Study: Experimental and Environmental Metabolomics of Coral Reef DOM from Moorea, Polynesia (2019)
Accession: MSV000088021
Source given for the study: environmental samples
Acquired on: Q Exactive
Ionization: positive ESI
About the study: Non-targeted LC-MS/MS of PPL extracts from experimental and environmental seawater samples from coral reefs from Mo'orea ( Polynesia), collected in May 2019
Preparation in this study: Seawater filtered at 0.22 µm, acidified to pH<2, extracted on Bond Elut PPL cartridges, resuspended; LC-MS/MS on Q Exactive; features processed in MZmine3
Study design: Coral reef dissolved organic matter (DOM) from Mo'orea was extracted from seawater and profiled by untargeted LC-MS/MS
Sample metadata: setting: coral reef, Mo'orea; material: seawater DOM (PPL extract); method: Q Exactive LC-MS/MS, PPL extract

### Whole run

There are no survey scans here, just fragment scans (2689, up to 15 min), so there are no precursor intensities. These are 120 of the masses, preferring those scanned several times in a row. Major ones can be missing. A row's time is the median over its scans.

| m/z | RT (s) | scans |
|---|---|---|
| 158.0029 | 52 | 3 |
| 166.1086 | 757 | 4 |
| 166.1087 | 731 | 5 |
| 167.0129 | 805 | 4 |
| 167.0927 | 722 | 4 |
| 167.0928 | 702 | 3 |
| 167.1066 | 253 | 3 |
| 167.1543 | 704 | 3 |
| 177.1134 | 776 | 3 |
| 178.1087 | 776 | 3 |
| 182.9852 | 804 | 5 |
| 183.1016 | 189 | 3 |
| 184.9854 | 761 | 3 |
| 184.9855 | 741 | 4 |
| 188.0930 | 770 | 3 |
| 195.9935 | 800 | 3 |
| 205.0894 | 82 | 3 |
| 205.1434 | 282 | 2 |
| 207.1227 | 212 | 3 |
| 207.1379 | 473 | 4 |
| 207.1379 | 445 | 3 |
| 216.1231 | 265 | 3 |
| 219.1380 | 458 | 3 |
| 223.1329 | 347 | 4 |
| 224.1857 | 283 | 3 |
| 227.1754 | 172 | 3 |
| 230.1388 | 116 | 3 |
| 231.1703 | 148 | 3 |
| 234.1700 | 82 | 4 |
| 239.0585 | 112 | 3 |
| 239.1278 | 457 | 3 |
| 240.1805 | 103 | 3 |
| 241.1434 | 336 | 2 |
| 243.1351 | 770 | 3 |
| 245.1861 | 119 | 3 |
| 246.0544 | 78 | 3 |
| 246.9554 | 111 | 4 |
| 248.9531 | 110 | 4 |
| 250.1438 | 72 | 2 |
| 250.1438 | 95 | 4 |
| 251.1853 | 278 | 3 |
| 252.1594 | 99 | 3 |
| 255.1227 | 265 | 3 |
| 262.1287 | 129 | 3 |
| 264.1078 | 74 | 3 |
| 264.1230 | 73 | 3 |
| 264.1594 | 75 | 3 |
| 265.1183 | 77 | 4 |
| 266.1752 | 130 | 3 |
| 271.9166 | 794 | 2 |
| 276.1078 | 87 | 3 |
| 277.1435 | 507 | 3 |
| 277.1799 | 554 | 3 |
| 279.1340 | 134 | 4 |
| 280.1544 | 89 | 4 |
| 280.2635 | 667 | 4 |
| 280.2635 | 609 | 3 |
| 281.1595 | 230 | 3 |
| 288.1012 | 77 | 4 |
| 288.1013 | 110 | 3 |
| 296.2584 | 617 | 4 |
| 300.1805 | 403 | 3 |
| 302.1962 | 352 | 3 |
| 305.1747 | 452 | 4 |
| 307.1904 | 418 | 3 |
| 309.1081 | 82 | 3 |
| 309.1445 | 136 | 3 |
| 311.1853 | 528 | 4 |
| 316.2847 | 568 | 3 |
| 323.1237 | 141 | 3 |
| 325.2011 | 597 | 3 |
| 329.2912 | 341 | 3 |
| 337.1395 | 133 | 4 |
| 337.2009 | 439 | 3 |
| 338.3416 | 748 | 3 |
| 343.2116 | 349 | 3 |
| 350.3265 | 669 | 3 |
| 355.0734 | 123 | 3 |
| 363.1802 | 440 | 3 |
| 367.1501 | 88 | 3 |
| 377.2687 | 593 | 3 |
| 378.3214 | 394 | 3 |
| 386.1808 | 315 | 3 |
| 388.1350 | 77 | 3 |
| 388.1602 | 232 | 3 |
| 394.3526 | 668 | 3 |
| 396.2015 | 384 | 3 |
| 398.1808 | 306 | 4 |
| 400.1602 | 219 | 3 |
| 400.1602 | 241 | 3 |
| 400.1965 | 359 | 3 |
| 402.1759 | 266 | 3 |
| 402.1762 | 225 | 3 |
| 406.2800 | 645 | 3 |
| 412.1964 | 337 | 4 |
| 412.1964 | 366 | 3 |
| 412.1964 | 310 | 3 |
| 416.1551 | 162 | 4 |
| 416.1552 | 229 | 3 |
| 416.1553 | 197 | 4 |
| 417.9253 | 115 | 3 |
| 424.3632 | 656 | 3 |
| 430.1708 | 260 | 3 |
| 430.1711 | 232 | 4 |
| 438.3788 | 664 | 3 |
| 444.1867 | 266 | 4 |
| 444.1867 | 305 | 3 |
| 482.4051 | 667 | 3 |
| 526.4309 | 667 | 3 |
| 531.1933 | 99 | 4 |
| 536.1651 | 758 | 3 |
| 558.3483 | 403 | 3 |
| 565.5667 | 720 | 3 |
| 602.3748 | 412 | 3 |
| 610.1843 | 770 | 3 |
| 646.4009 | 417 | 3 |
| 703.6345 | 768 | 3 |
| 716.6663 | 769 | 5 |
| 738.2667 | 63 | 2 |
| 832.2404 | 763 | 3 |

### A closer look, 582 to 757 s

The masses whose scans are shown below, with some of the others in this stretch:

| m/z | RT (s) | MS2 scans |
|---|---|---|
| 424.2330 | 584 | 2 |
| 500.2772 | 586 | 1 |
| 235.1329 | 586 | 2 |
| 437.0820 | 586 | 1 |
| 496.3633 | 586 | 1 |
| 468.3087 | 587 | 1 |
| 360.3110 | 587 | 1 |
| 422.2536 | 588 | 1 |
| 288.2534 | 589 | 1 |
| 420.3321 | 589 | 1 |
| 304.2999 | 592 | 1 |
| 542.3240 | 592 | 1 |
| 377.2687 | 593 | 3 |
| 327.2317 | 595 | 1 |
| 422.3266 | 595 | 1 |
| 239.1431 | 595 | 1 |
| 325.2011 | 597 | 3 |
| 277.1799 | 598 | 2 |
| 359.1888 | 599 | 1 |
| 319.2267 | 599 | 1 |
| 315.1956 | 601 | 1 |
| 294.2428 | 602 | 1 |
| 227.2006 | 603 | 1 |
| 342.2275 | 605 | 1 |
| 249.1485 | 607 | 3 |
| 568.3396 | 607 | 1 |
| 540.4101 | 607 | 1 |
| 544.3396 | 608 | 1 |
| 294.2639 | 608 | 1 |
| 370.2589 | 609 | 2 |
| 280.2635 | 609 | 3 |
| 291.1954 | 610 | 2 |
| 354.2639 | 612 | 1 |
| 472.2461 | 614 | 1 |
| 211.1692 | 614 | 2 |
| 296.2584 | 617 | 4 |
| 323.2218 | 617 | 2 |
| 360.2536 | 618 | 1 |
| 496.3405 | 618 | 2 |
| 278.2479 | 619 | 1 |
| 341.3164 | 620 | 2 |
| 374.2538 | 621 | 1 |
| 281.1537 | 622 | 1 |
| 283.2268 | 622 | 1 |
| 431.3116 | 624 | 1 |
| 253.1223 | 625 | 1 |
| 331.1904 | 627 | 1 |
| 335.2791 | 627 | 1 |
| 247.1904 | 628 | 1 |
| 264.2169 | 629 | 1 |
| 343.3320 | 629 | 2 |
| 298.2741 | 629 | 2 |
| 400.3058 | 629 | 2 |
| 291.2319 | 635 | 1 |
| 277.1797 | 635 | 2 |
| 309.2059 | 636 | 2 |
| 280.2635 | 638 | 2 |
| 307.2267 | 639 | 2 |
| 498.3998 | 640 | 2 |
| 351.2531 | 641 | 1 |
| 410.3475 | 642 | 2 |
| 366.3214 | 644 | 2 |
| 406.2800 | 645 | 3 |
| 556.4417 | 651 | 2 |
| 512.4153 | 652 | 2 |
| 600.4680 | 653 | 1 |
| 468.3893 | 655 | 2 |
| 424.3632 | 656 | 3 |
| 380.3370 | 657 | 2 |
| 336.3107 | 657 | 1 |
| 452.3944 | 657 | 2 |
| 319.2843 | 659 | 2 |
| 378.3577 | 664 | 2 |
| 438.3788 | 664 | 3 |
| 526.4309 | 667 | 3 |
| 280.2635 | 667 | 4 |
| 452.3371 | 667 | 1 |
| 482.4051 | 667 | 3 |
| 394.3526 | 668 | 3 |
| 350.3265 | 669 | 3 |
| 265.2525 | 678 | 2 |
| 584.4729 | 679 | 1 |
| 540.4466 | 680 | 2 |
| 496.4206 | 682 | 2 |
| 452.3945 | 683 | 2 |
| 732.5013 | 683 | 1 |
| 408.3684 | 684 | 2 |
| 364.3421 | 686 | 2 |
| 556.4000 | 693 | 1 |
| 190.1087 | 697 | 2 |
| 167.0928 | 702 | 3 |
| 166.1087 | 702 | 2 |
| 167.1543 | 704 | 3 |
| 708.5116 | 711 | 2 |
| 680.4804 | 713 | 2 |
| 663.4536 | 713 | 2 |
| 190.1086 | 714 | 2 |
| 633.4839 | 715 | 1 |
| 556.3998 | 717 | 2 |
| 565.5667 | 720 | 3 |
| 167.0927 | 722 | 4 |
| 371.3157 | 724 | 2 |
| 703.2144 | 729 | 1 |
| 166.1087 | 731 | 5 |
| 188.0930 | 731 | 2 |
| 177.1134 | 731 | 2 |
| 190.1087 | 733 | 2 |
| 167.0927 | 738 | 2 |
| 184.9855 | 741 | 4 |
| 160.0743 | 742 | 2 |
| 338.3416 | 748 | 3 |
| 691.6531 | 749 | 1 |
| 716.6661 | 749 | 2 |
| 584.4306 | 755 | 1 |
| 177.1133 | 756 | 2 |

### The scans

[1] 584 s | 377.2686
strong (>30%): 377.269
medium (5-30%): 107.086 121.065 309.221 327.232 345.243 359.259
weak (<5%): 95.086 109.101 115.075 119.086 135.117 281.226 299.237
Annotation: Ion formula C23H37O4+; adduct and structure open. (p = 0.99).
Peaks: m/z 377.269 C23H37O4+ precursor; m/z 359.259 C23H35O3+ (loss of H2O); m/z 345.243 C22H33O3+ (loss of CH4O); m/z 327.232 C22H31O2+; m/z 309.221 C22H29O+; m/z 299.237 C21H31O+ (loss of C2H6O3); m/z 281.226 C21H29+; m/z 135.117 C10H15+; m/z 121.065 C8H9O+; m/z 119.086 C9H11+; m/z 115.075 C6H11O2+; m/z 109.101 C8H13+; m/z 107.086 C8H11+; m/z 95.086 C7H11+

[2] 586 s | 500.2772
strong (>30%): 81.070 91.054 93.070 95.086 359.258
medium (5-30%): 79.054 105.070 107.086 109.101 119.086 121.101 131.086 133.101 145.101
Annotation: Fragments are those of a lysophosphatidylethanolamine. Mass fits LPE 20:5, C25H42NO7P, as [M+H]+.
Peaks: m/z 359.258 C23H35O3+; m/z 145.101 C11H13+; m/z 133.101 C10H13+; m/z 131.086 C10H11+; m/z 119.086 C9H11+; m/z 109.101 C8H13+; m/z 107.086 C8H11+; m/z 105.070 C8H9+; m/z 95.086 C7H11+; m/z 93.070 C7H9+; m/z 91.054 C7H7+; m/z 81.070 C6H9+; m/z 79.054 C6H7+

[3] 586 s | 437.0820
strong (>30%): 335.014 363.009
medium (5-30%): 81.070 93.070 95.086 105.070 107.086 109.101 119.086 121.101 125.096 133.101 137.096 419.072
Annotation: Neutral losses: H2O to 419.072. Ranked ion formulas (unconfirmed): C18H17N2O11+, score 0.55; C24H19Cl2N2O2+, score 0.13. The first would be C18H16N2O11 as [M+H]+. Assuming C18H17N2O11+: assigned product ions: 419.072 C18H15N2O10+, 335.014 C13H7N2O9+, 133.101 C10H13+, 119.086 C9H11+, 107.086 C8H11+, 105.070 C8H9+, 95.086 C7H11+, 93.070 C7H9+, 81.070 C6H9+.

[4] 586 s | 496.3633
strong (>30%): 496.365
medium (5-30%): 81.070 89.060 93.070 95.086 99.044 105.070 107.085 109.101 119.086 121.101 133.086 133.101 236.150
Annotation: Lipid: LDGTS 18:3 (C28H49NO6, [M+H]+). Double-bond position and branching are not determined.
Peaks: m/z 496.365 C28H50NO6+ precursor; m/z 236.150 C10H22NO5+; m/z 133.101 C10H13+; m/z 119.086 C9H11+; m/z 109.101 C8H13+; m/z 107.085 C8H11+; m/z 105.070 C8H9+; m/z 99.044 C5H7O2+; m/z 95.086 C7H11+; m/z 93.070 C7H9+; m/z 81.070 C6H9+

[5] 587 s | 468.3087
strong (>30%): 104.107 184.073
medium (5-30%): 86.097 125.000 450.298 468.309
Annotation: Level 3: LPC 14:0 | C22H46NO7P | [M+H]+. The spectrum gives chain length, not branching or attachment site.
Peaks: m/z 468.309 C22H47NO7P+ precursor; m/z 450.298 C22H45NO6P+ (loss of H2O); m/z 184.073 C5H15NO4P+; m/z 125.000 C2H6O4P+; m/z 104.107 C5H14NO+; m/z 86.097 C5H12N+

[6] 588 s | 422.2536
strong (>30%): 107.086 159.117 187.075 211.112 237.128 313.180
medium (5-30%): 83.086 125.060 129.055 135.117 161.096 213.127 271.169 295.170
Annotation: Best ion formula, uncertain: C23H36NO6+. (p = 0.54).
Peaks: m/z 313.180 C20H25O3+; m/z 295.170 C20H23O2+; m/z 271.169 C18H23O2+; m/z 213.127 C15H17O+; m/z 211.112 C15H15O+; m/z 187.075 C12H11O2+; m/z 161.096 C11H13O+; m/z 159.117 C12H15+; m/z 135.117 C10H15+; m/z 129.055 C6H9O3+; m/z 125.060 C7H9O2+; m/z 107.086 C8H11+; m/z 83.086 C6H11+

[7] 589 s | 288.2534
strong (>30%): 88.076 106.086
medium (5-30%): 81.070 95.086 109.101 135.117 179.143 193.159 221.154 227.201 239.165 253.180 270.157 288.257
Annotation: C16H33NO3, [M+H]+: Lauryl diethanolamide or an isomer (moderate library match). CCCCCCCCCCCC(=O)N(CCO)CCO The spectrum does not place double bonds or branches. Compound class: Lipids and lipid-like molecules / Fatty Acyls.
Peaks: m/z 288.257 C16H34NO3+ precursor; m/z 227.201 C14H27O2+ (loss of C2H7NO); m/z 109.101 C8H13+; m/z 106.086 C4H12NO2+; m/z 95.086 C7H11+; m/z 88.076 C4H10NO+; m/z 81.070 C6H9+

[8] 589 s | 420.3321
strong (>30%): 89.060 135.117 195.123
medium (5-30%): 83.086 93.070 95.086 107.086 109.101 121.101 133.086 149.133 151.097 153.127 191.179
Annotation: Likely formula C22H42O6 ([M+NH4]+, ion C22H46NO6+). (p = 0.91).
Peaks: m/z 195.123 C8H19O5+; m/z 191.179 C14H23+; m/z 153.127 C10H17O+; m/z 151.097 C6H15O4+; m/z 149.133 C11H17+; m/z 135.117 C10H15+; m/z 109.101 C8H13+; m/z 107.086 C8H11+; m/z 95.086 C7H11+; m/z 93.070 C7H9+; m/z 83.086 C6H11+

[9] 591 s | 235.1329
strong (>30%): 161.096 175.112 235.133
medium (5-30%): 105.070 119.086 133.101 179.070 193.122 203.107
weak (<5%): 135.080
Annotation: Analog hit: Methyl jasmonate | CCC=CCC1C(=O)CCC1CC(=O)OC | [M+H-H2O]+ | delta +27.9949 | +CO. That gives C14H19O3+. The formula is firmer than the structure.
Peaks: m/z 235.133 C14H19O3+ precursor; m/z 203.107 C13H15O2+ (loss of CH4O); m/z 193.122 C12H17O2+ (loss of C2H2O); m/z 179.070 C10H11O3+ (loss of C4H8); m/z 175.112 C12H15O+ (loss of C2H4O2); m/z 161.096 C11H13O+ (loss of C3H6O2); m/z 135.080 C9H11O+; m/z 133.101 C10H13+; m/z 119.086 C9H11+; m/z 105.070 C8H9+

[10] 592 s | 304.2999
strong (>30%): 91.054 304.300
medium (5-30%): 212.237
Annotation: [M]+ of C21H38N: Benzododecinium, CCCCCCCCCCCC[N+](C)(C)Cc1ccccc1, or an isomer much like it. (p = 0.96). Class: Benzene and substituted derivatives.
Peaks: m/z 304.300 C21H38N+ precursor; m/z 212.237 C14H30N+ (loss of C7H8); m/z 91.054 C7H7+

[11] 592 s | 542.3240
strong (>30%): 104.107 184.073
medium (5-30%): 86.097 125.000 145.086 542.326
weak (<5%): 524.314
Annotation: Fragments are those of a lysophosphatidylcholine. Mass fits LPC 20:5, C28H48NO7P, as [M+H]+. Double-bond position and branching are not determined.
Peaks: m/z 542.326 C28H49NO7P+ precursor; m/z 524.314 C28H47NO6P+ (loss of H2O); m/z 184.073 C5H15NO4P+; m/z 145.086 C7H13O3+; m/z 125.000 C2H6O4P+; m/z 104.107 C5H14NO+; m/z 86.097 C5H12N+

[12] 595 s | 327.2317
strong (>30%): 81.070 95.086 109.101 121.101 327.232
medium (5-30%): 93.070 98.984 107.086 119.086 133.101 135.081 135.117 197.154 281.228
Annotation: Ion formula C22H31O2+; adduct and structure open. (p = 0.98).
Peaks: m/z 327.232 C22H31O2+ precursor; m/z 197.154 C12H21O2+; m/z 135.117 C10H15+; m/z 135.081 C9H11O+; m/z 133.101 C10H13+; m/z 119.086 C9H11+; m/z 109.101 C8H13+; m/z 107.086 C8H11+; m/z 95.086 C7H11+; m/z 93.070 C7H9+; m/z 81.070 C6H9+

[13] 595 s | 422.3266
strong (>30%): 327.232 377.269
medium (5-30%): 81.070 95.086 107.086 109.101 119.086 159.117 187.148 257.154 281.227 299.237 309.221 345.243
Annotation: Best ion formula, uncertain: C25H44NO4+. (p = 0.59).
Peaks: m/z 377.269 C23H37O4+ (loss of C2H7N); m/z 345.243 C22H33O3+; m/z 327.232 C22H31O2+; m/z 309.221 C22H29O+; m/z 187.148 C14H19+; m/z 159.117 C12H15+; m/z 119.086 C9H11+; m/z 109.101 C8H13+; m/z 107.086 C8H11+; m/z 95.086 C7H11+; m/z 81.070 C6H9+

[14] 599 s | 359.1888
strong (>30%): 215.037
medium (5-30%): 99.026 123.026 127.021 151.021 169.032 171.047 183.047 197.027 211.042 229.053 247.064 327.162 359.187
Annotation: Neutral losses: CH4O to 327.162. Ranked ion formulas (unconfirmed): C18H31O5S+, score 0.29.

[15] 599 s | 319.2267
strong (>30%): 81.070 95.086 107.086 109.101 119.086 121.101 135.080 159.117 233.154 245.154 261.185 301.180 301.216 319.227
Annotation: Ion formula C20H31O3+; adduct and structure open. (p = 1.00).
Peaks: m/z 319.227 C20H31O3+ precursor; m/z 301.216 C20H29O2+ (loss of H2O); m/z 261.185 C17H25O2+ (loss of C3H6O); m/z 245.154 C16H21O2+ (loss of C4H10O); m/z 233.154 C15H21O2+ (loss of C5H10O); m/z 159.117 C12H15+; m/z 135.080 C9H11O+; m/z 119.086 C9H11+; m/z 109.101 C8H13+; m/z 107.086 C8H11+; m/z 95.086 C7H11+; m/z 81.070 C6H9+

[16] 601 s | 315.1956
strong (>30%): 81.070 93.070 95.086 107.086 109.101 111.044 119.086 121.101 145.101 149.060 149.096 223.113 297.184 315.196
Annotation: Ion formula C20H27O3+; adduct and structure open. (p = 1.00).
Peaks: m/z 315.196 C20H27O3+ precursor; m/z 149.096 C10H13O+; m/z 149.060 C9H9O2+; m/z 145.101 C11H13+; m/z 119.086 C9H11+; m/z 111.044 C6H7O2+; m/z 109.101 C8H13+; m/z 107.086 C8H11+; m/z 95.086 C7H11+; m/z 93.070 C7H9+; m/z 81.070 C6H9+

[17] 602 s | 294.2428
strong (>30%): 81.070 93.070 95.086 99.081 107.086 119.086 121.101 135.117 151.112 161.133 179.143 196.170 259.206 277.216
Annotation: Ion formula C18H32NO2+; adduct and structure open. (p = 0.99).
Peaks: m/z 277.216 C18H29O2+ (loss of NH3); m/z 259.206 C18H27O+ (loss of H2O + NH3); m/z 196.170 C12H22NO+ (loss of C6H10O); m/z 179.143 C12H19O+; m/z 161.133 C12H17+; m/z 151.112 C10H15O+; m/z 135.117 C10H15+; m/z 119.086 C9H11+; m/z 107.086 C8H11+; m/z 99.081 C6H11O+; m/z 95.086 C7H11+; m/z 93.070 C7H9+; m/z 81.070 C6H9+

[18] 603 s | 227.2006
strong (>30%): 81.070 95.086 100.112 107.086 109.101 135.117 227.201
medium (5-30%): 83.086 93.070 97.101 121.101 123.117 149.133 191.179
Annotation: Likely formula C14H26O2 ([M+H]+, ion C14H27O2+). (p = 0.92).
Peaks: m/z 227.201 C14H27O2+ precursor; m/z 191.179 C14H23+ (loss of 2 H2O); m/z 149.133 C11H17+; m/z 123.117 C9H15+; m/z 109.101 C8H13+; m/z 107.086 C8H11+; m/z 97.101 C7H13+; m/z 95.086 C7H11+; m/z 93.070 C7H9+; m/z 83.086 C6H11+; m/z 81.070 C6H9+

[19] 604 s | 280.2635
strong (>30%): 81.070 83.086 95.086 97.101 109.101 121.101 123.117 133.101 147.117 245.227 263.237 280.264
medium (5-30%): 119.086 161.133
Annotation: Ion formula C18H34NO+; adduct and structure open. (p = 0.99). Class: Fatty Acyls.
Peaks: m/z 280.264 C18H34NO+ precursor; m/z 263.237 C18H31O+ (loss of NH3); m/z 245.227 C18H29+ (loss of H2O + NH3); m/z 147.117 C11H15+; m/z 133.101 C10H13+; m/z 123.117 C9H15+; m/z 119.086 C9H11+; m/z 109.101 C8H13+; m/z 97.101 C7H13+; m/z 95.086 C7H11+; m/z 83.086 C6H11+; m/z 81.070 C6H9+

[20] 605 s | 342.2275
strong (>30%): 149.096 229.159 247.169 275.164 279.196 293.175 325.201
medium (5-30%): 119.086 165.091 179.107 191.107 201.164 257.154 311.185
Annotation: Likely formula C18H28O5 ([M+NH4]+, ion C18H32NO5+). (p = 0.99).
Peaks: m/z 325.201 C18H29O5+ (loss of NH3); m/z 311.185 C17H27O5+ (loss of CH5N); m/z 293.175 C17H25O4+; m/z 279.196 C17H27O3+ (loss of CH5NO2); m/z 275.164 C17H23O3+; m/z 257.154 C17H21O2+; m/z 247.169 C16H23O2+; m/z 229.159 C16H21O+; m/z 201.164 C15H21+; m/z 179.107 C11H15O2+; m/z 165.091 C10H13O2+; m/z 149.096 C10H13O+; m/z 119.086 C9H11+

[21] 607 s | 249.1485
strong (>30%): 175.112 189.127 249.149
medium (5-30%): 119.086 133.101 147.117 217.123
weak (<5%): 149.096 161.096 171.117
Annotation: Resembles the [M+H-H2O]+ spectrum of Methyl jasmonate (CCC=CCC1C(=O)CCC1CC(=O)OC, m/z 207.1380); the precursor differs by +C2H2O. Ion formula C15H21O3+. Probably an acetyl group added; the site is not known. The scaffold is a hypothesis.
Peaks: m/z 249.149 C15H21O3+ precursor; m/z 217.123 C14H17O2+ (loss of CH4O); m/z 189.127 C13H17O+ (loss of C2H4O2); m/z 175.112 C12H15O+ (loss of C3H6O2); m/z 161.096 C11H13O+ (loss of C4H8O2); m/z 149.096 C10H13O+; m/z 147.117 C11H15+; m/z 133.101 C10H13+; m/z 119.086 C9H11+

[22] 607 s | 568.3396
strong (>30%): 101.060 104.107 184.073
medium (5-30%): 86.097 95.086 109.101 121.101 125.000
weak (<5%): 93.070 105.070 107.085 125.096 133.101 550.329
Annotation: Fragments are those of a lysophosphatidylcholine. Mass fits LPC 22:6, C30H50NO7P, as [M+H]+.
Peaks: m/z 550.329 C30H49NO6P+ (loss of H2O); m/z 184.073 C5H15NO4P+; m/z 133.101 C10H13+; m/z 125.096 C8H13O+; m/z 125.000 C2H6O4P+; m/z 109.101 C8H13+; m/z 107.085 C8H11+; m/z 105.070 C8H9+; m/z 104.107 C5H14NO+; m/z 101.060 C5H9O2+; m/z 95.086 C7H11+; m/z 93.070 C7H9+; m/z 86.097 C5H12N+

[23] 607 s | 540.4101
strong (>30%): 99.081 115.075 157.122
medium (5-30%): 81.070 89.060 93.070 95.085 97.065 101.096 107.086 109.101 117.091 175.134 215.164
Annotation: Best ion formula, uncertain: C27H58NO9+. (p = 0.59).
Peaks: m/z 215.164 C12H23O3+; m/z 175.134 C9H19O3+; m/z 157.122 C9H17O2+; m/z 117.091 C6H13O2+; m/z 115.075 C6H11O2+; m/z 109.101 C8H13+; m/z 107.086 C8H11+; m/z 101.096 C6H13O+; m/z 99.081 C6H11O+; m/z 97.065 C6H9O+; m/z 95.085 C7H11+; m/z 93.070 C7H9+; m/z 89.060 C4H9O2+; m/z 81.070 C6H9+

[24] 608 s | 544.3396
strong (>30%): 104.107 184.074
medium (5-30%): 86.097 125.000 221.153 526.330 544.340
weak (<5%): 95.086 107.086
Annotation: [M+H]+ of LPC 20:4, C28H50NO7P (rule-based lipid annotation). Double-bond position and branching are not determined.
Peaks: m/z 544.340 C28H51NO7P+ precursor; m/z 526.330 C28H49NO6P+ (loss of H2O); m/z 221.153 C14H21O2+; m/z 184.074 C5H15NO4P+; m/z 125.000 C2H6O4P+; m/z 107.086 C8H11+; m/z 104.107 C5H14NO+; m/z 95.086 C7H11+; m/z 86.097 C5H12N+

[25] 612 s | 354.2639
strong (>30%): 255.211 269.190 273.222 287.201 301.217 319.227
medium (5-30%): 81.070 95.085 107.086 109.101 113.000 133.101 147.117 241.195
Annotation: Likely formula C20H32O4 ([M+NH4]+, ion C20H36NO4+). (p = 0.93).
Peaks: m/z 319.227 C20H31O3+ (loss of H2O + NH3); m/z 301.217 C20H29O2+ (loss of 2 H2O + NH3); m/z 287.201 C19H27O2+; m/z 273.222 C19H29O+; m/z 269.190 C19H25O+; m/z 255.211 C19H27+; m/z 241.195 C18H25+; m/z 147.117 C11H15+; m/z 133.101 C10H13+; m/z 109.101 C8H13+; m/z 107.086 C8H11+; m/z 95.085 C7H11+; m/z 81.070 C6H9+

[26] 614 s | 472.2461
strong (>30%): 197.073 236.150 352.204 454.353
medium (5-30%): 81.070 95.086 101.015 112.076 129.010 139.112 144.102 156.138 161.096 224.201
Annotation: Low-mass fragments fit 156.138 C9H18NO+, 144.102 C7H14NO2+, 139.112 C9H15O+, 112.076 C6H10NO+, 95.086 C7H11+, 81.070 C6H9+.

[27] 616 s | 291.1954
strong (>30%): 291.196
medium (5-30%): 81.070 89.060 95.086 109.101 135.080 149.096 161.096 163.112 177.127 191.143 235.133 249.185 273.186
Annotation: Ion formula C18H27O3+; adduct and structure open. (p = 1.00).
Peaks: m/z 291.196 C18H27O3+ precursor; m/z 273.186 C18H25O2+ (loss of H2O); m/z 249.185 C16H25O2+ (loss of C2H2O); m/z 235.133 C14H19O3+ (loss of C4H8); m/z 191.143 C13H19O+; m/z 177.127 C12H17O+; m/z 163.112 C11H15O+; m/z 161.096 C11H13O+; m/z 149.096 C10H13O+; m/z 135.080 C9H11O+; m/z 109.101 C8H13+; m/z 95.086 C7H11+; m/z 81.070 C6H9+

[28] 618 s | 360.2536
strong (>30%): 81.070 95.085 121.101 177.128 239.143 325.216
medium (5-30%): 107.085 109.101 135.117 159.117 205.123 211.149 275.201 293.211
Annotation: Best ion formula, uncertain: C22H34NO3+. (p = 0.57).
Peaks: m/z 325.216 C22H29O2+ (loss of H2O + NH3); m/z 293.211 C18H29O3+ (loss of C4H5N); m/z 275.201 C18H27O2+ (loss of C4H7NO); m/z 211.149 C16H19+; m/z 205.123 C13H17O2+; m/z 177.128 C12H17O+; m/z 159.117 C12H15+; m/z 135.117 C10H15+; m/z 109.101 C8H13+; m/z 107.085 C8H11+; m/z 95.085 C7H11+; m/z 81.070 C6H9+

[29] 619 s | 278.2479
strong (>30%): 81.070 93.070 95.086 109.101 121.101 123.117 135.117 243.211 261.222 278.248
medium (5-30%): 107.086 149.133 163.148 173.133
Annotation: Ion formula C18H32NO+; adduct and structure open. (p = 0.96).
Peaks: m/z 278.248 C18H32NO+ precursor; m/z 261.222 C18H29O+ (loss of NH3); m/z 243.211 C18H27+ (loss of H2O + NH3); m/z 163.148 C12H19+; m/z 149.133 C11H17+; m/z 135.117 C10H15+; m/z 123.117 C9H15+; m/z 109.101 C8H13+; m/z 107.086 C8H11+; m/z 95.086 C7H11+; m/z 93.070 C7H9+; m/z 81.070 C6H9+

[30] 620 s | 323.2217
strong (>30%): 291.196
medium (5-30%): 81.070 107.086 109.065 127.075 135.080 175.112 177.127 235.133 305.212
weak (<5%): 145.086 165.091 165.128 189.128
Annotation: Likely formula C19H30O4 ([M+H]+, ion C19H31O4+). (p = 0.83).
Peaks: m/z 291.196 C18H27O3+ (loss of CH4O); m/z 235.133 C14H19O3+ (loss of C5H12O); m/z 189.128 C13H17O+; m/z 177.127 C12H17O+; m/z 175.112 C12H15O+; m/z 165.128 C11H17O+; m/z 165.091 C10H13O2+; m/z 145.086 C7H13O3+; m/z 135.080 C9H11O+; m/z 127.075 C7H11O2+; m/z 109.065 C7H9O+; m/z 107.086 C8H11+; m/z 81.070 C6H9+

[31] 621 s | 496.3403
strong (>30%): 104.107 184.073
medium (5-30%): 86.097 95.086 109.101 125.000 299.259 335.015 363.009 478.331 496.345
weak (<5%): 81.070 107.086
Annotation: lysophosphatidylcholine; LPC 16:0; C24H50NO7P; [M+H]+.
Peaks: m/z 496.345 C24H51NO7P+ precursor; m/z 299.259 C18H35O3+; m/z 184.073 C5H15NO4P+; m/z 125.000 C2H6O4P+; m/z 109.101 C8H13+; m/z 107.086 C8H11+; m/z 104.107 C5H14NO+; m/z 95.086 C7H11+; m/z 86.097 C5H12N+; m/z 81.070 C6H9+

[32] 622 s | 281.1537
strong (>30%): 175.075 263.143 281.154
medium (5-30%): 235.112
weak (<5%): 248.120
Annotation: Likely formula C19H20O2 ([M+H]+, ion C19H21O2+). (p = 0.84).
Peaks: m/z 281.154 C19H21O2+ precursor; m/z 263.143 C19H19O+ (loss of H2O); m/z 235.112 C17H15O+ (loss of C2H6O); m/z 175.075 C11H11O2+

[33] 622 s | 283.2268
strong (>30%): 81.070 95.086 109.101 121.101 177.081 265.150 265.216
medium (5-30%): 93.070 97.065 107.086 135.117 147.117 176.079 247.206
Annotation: Ion formula C17H31O3+; adduct and structure open. (p = 0.99).
Peaks: m/z 265.216 C17H29O2+ (loss of H2O); m/z 247.206 C17H27O+ (loss of 2 H2O); m/z 147.117 C11H15+; m/z 135.117 C10H15+; m/z 109.101 C8H13+; m/z 107.086 C8H11+; m/z 97.065 C6H9O+; m/z 95.086 C7H11+; m/z 93.070 C7H9+; m/z 81.070 C6H9+

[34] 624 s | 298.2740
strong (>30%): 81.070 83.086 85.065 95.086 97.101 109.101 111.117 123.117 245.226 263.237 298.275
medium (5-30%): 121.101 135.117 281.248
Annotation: Ion formula C18H36NO2+; adduct and structure open. (p = 1.00). Class: Fatty Acyls.
Peaks: m/z 298.275 C18H36NO2+ precursor; m/z 281.248 C18H33O2+ (loss of NH3); m/z 263.237 C18H31O+ (loss of H2O + NH3); m/z 245.226 C18H29+ (loss of 2 H2O + NH3); m/z 135.117 C10H15+; m/z 123.117 C9H15+; m/z 111.117 C8H15+; m/z 109.101 C8H13+; m/z 97.101 C7H13+; m/z 95.086 C7H11+; m/z 85.065 C5H9O+; m/z 83.086 C6H11+; m/z 81.070 C6H9+

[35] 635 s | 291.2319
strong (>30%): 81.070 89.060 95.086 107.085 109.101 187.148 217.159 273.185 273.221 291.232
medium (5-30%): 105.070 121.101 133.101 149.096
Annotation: Likely formula C19H30O2 ([M+H]+, ion C19H31O2+). (p = 1.00).
Structure candidates for C19H30O2 [M+H]+, most likely first: androst-5-en-3beta,17beta-diol, CC12CCC(O)CC1=CCC1C2CCC2(C)C(O)CCC12 (12%); C=CC1(C)CCC2C(=CCC3C(C)(O)CCCC23C)C1O (8%); C=CC1(C)C=C2CCC3C(C)(O)C(O)CCC3(C)C2CC1 (5%); C=CC1CCC2=C(CC(O)C3C(C)(C)CCCC23C)C1O (4%); something else (71%)
Peaks: m/z 291.232 C19H31O2+ precursor; m/z 273.221 C19H29O+ (loss of H2O); m/z 217.159 C15H21O+ (loss of C4H10O); m/z 187.148 C14H19+; m/z 149.096 C10H13O+; m/z 133.101 C10H13+; m/z 109.101 C8H13+; m/z 107.085 C8H11+; m/z 105.070 C8H9+; m/z 95.086 C7H11+; m/z 81.070 C6H9+

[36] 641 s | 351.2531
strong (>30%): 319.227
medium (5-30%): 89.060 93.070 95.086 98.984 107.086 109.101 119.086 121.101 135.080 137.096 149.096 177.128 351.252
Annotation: Likely formula C21H34O4 ([M+H]+, ion C21H35O4+). (p = 0.71).
Peaks: m/z 351.252 C21H35O4+ precursor; m/z 319.227 C20H31O3+ (loss of CH4O); m/z 177.128 C12H17O+; m/z 149.096 C10H13O+; m/z 137.096 C9H13O+; m/z 135.080 C9H11O+; m/z 119.086 C9H11+; m/z 109.101 C8H13+; m/z 107.086 C8H11+; m/z 95.086 C7H11+; m/z 93.070 C7H9+

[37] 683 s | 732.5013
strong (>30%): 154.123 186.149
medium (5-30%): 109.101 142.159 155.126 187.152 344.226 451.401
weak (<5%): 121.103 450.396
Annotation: Low-mass fragments fit 154.123 C9H16NO+, 142.159 C9H20N+, 109.101 C8H13+.

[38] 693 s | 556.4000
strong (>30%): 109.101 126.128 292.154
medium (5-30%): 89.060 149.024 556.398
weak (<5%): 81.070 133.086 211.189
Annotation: Ranked ion formulas (unconfirmed): C34H54NO5+, score 0.85. Assuming C34H54NO5+: fragments: 292.154 C16H22NO4+, 149.024 C8H5O3+, 109.101 C8H13+, 81.070 C6H9+.

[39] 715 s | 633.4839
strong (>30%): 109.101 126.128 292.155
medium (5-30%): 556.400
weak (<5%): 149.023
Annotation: Ranked ion formulas (unconfirmed): C37H65N2O6+, score 0.83. Assuming C37H65N2O6+: fragments: 556.400 C34H54NO5+, 292.155 C16H22NO4+, 149.023 C8H5O3+, 126.128 C8H16N+, 109.101 C8H13+.

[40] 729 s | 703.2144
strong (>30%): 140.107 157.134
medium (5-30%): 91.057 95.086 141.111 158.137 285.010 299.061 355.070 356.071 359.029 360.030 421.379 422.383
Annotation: Reads as siloxane background ion. A better scan would help confirm this. (p = 0.93)

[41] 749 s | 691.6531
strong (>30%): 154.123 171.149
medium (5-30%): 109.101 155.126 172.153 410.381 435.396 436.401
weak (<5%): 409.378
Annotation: Low-mass fragments fit 171.149 C9H19N2O+, 154.123 C9H16NO+, 109.101 C8H13+. Ranked ion formulas (unconfirmed): C44H87N2OS+, score 0.43.

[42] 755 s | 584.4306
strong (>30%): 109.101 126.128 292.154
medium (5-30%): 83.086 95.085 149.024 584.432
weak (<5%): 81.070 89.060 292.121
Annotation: Best ion formula, uncertain: C36H58NO5+. (p = 0.83).
Peaks: m/z 584.432 C36H58NO5+ precursor; m/z 292.154 C16H22NO4+; m/z 149.024 C8H5O3+; m/z 126.128 C8H16N+; m/z 109.101 C8H13+; m/z 95.085 C7H11+; m/z 83.086 C6H11+; m/z 81.070 C6H9+

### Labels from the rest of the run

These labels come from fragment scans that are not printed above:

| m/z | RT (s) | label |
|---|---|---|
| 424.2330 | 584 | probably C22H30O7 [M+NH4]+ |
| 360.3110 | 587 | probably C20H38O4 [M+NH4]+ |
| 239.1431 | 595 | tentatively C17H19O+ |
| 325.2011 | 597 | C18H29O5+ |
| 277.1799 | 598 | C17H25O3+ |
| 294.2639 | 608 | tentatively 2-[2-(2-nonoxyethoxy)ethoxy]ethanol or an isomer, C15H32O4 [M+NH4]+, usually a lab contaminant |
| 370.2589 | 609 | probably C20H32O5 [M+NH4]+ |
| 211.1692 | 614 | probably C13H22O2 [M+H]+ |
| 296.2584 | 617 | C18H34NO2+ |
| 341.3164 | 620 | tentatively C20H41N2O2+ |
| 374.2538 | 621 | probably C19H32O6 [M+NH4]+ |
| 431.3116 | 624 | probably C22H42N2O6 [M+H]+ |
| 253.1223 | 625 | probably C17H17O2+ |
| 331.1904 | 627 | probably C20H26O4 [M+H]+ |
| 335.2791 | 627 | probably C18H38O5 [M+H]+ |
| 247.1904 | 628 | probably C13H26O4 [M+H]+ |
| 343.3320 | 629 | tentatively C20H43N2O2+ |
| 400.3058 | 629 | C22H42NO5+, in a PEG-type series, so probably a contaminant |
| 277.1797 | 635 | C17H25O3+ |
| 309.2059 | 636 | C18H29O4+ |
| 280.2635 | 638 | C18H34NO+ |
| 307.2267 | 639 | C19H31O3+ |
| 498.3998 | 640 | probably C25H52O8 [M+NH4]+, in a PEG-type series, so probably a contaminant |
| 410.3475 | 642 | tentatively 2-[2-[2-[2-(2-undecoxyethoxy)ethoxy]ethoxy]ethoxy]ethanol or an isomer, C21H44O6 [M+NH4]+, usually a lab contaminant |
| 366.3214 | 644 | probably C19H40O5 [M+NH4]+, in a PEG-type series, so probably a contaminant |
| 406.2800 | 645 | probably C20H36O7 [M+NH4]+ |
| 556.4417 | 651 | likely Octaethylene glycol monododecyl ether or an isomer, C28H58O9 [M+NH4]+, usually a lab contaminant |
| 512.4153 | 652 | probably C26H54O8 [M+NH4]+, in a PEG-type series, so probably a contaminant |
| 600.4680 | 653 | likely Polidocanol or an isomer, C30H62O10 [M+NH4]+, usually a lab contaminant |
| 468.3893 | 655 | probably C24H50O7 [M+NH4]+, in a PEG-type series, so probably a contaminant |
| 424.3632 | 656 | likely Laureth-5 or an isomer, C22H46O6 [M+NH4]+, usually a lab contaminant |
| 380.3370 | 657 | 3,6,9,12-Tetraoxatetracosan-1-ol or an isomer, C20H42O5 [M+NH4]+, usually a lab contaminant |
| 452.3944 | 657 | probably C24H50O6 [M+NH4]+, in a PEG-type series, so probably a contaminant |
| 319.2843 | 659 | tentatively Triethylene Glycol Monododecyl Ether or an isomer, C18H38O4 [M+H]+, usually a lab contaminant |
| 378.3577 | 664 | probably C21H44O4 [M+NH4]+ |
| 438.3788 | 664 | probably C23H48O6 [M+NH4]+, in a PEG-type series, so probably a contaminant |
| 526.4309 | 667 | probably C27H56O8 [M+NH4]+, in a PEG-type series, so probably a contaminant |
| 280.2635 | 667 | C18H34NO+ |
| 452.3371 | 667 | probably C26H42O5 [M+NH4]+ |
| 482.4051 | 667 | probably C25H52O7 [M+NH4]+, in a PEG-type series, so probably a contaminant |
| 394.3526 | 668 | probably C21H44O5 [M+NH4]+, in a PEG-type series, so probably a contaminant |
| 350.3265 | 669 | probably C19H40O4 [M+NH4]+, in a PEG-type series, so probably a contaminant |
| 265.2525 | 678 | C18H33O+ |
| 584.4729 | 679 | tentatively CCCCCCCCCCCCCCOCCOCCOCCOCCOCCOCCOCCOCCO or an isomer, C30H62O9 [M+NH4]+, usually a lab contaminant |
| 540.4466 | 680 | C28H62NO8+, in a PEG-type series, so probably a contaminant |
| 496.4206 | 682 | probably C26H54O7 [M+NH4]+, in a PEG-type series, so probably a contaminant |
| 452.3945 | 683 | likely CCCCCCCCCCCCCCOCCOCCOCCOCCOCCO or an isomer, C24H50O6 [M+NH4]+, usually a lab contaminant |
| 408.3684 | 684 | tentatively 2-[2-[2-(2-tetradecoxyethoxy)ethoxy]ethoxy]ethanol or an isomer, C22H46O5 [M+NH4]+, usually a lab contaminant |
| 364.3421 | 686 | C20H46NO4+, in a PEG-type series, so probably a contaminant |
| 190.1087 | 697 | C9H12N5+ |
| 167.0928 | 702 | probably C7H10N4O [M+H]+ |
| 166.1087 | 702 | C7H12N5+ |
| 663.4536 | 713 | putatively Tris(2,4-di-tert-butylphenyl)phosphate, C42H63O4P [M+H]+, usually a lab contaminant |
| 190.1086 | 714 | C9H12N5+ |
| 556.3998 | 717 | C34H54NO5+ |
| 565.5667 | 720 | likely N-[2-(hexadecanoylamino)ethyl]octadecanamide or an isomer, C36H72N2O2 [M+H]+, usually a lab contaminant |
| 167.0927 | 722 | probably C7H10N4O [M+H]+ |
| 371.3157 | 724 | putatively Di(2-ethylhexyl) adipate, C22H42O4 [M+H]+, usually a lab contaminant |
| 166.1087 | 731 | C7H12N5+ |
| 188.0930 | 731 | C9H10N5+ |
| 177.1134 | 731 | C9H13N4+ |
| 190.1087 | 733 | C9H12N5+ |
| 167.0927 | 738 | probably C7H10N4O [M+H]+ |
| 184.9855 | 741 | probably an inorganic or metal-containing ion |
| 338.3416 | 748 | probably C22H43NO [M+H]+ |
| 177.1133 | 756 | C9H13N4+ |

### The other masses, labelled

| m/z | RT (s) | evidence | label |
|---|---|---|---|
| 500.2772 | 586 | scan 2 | LPE 20:5, C25H42NO7P [M+H]+ |
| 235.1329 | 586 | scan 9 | C14H19O3+ |
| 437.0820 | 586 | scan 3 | unlabelled |
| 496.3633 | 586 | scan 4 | LDGTS 18:3, C28H49NO6 [M+H]+ |
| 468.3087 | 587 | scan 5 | LPC 14:0, C22H46NO7P [M+H]+ |
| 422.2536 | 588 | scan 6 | tentatively C23H36NO6+ |
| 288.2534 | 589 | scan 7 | tentatively Lauryl diethanolamide or an isomer, C16H33NO3 [M+H]+, usually a lab contaminant |
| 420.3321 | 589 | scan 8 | probably C22H42O6 [M+NH4]+, in a PEG-type series, so probably a contaminant |
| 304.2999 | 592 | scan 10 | Benzododecinium or an isomer, C21H38N [M]+, usually a lab contaminant |
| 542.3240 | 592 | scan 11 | LPC 20:5, C28H48NO7P [M+H]+ |
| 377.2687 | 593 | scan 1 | C23H37O4+ |
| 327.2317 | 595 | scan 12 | C22H31O2+ |
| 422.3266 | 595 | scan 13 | tentatively C25H44NO4+ |
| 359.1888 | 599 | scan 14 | unlabelled |
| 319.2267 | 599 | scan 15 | C20H31O3+ |
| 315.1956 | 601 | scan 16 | C20H27O3+ |
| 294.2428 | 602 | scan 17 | C18H32NO2+ |
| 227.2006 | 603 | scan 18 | probably C14H26O2 [M+H]+ |
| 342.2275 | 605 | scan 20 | probably C18H28O5 [M+NH4]+ |
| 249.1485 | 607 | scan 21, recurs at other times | C15H21O3+ (perhaps background, or a peak's tail) |
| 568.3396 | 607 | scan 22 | LPC 22:6, C30H50NO7P [M+H]+ |
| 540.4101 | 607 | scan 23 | tentatively C27H58NO9+ |
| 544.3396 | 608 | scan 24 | LPC 20:4, C28H50NO7P [M+H]+ |
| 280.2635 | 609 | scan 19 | C18H34NO+ |
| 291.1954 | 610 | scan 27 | C18H27O3+ |
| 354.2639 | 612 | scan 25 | probably C20H32O4 [M+NH4]+ |
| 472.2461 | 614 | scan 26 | unlabelled |
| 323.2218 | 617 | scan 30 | probably C19H30O4 [M+H]+ |
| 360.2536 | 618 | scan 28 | tentatively C22H34NO3+ |
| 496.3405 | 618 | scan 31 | LPC 16:0, C24H50NO7P [M+H]+ |
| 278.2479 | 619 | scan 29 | C18H32NO+ |
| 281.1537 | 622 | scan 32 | probably C19H20O2 [M+H]+ |
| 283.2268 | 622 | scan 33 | C17H31O3+ |
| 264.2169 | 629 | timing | probably [M+NH4]+ of the molecule that gives 247.1904 (C13H26O4) |
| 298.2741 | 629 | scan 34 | C18H36NO2+ |
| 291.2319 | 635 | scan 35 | probably C19H30O2 [M+H]+ |
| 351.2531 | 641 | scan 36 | probably C21H34O4 [M+H]+ |
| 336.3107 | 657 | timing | probably [M+NH4]+ of the molecule that gives 319.2843 (tentatively Triethylene Glycol Monododecyl Ether or an isomer), usually a lab contaminant |
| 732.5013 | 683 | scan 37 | unlabelled |
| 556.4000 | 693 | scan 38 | unlabelled |
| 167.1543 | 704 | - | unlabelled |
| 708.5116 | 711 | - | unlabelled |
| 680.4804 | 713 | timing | probably [M+NH4]+ of the molecule that gives 663.4536 (putatively Tris(2,4-di-tert-butylphenyl)phosphate), usually a lab contaminant |
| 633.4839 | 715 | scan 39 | unlabelled |
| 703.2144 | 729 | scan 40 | probably a siloxane background ion |
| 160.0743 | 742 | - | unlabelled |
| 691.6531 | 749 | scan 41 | unlabelled |
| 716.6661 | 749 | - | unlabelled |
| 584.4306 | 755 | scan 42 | tentatively C36H58NO5+ |

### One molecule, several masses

- At 628 s, 2 masses probably come from one molecule, C13H26O4: 247.1904 [M+H]+ and 264.2169 [M+NH4]+.
- At 659 s, 2 masses probably come from one molecule, tentatively Triethylene Glycol Monododecyl Ether or an isomer (C18H38O4), usually a lab contaminant: 319.2843 [M+H]+ and 336.3107 [M+NH4]+.
- At 713 s, 2 masses probably come from one molecule, putatively Tris(2,4-di-tert-butylphenyl)phosphate (C42H63O4P), usually a lab contaminant: 663.4536 [M+H]+ and 680.4804 [M+NH4]+.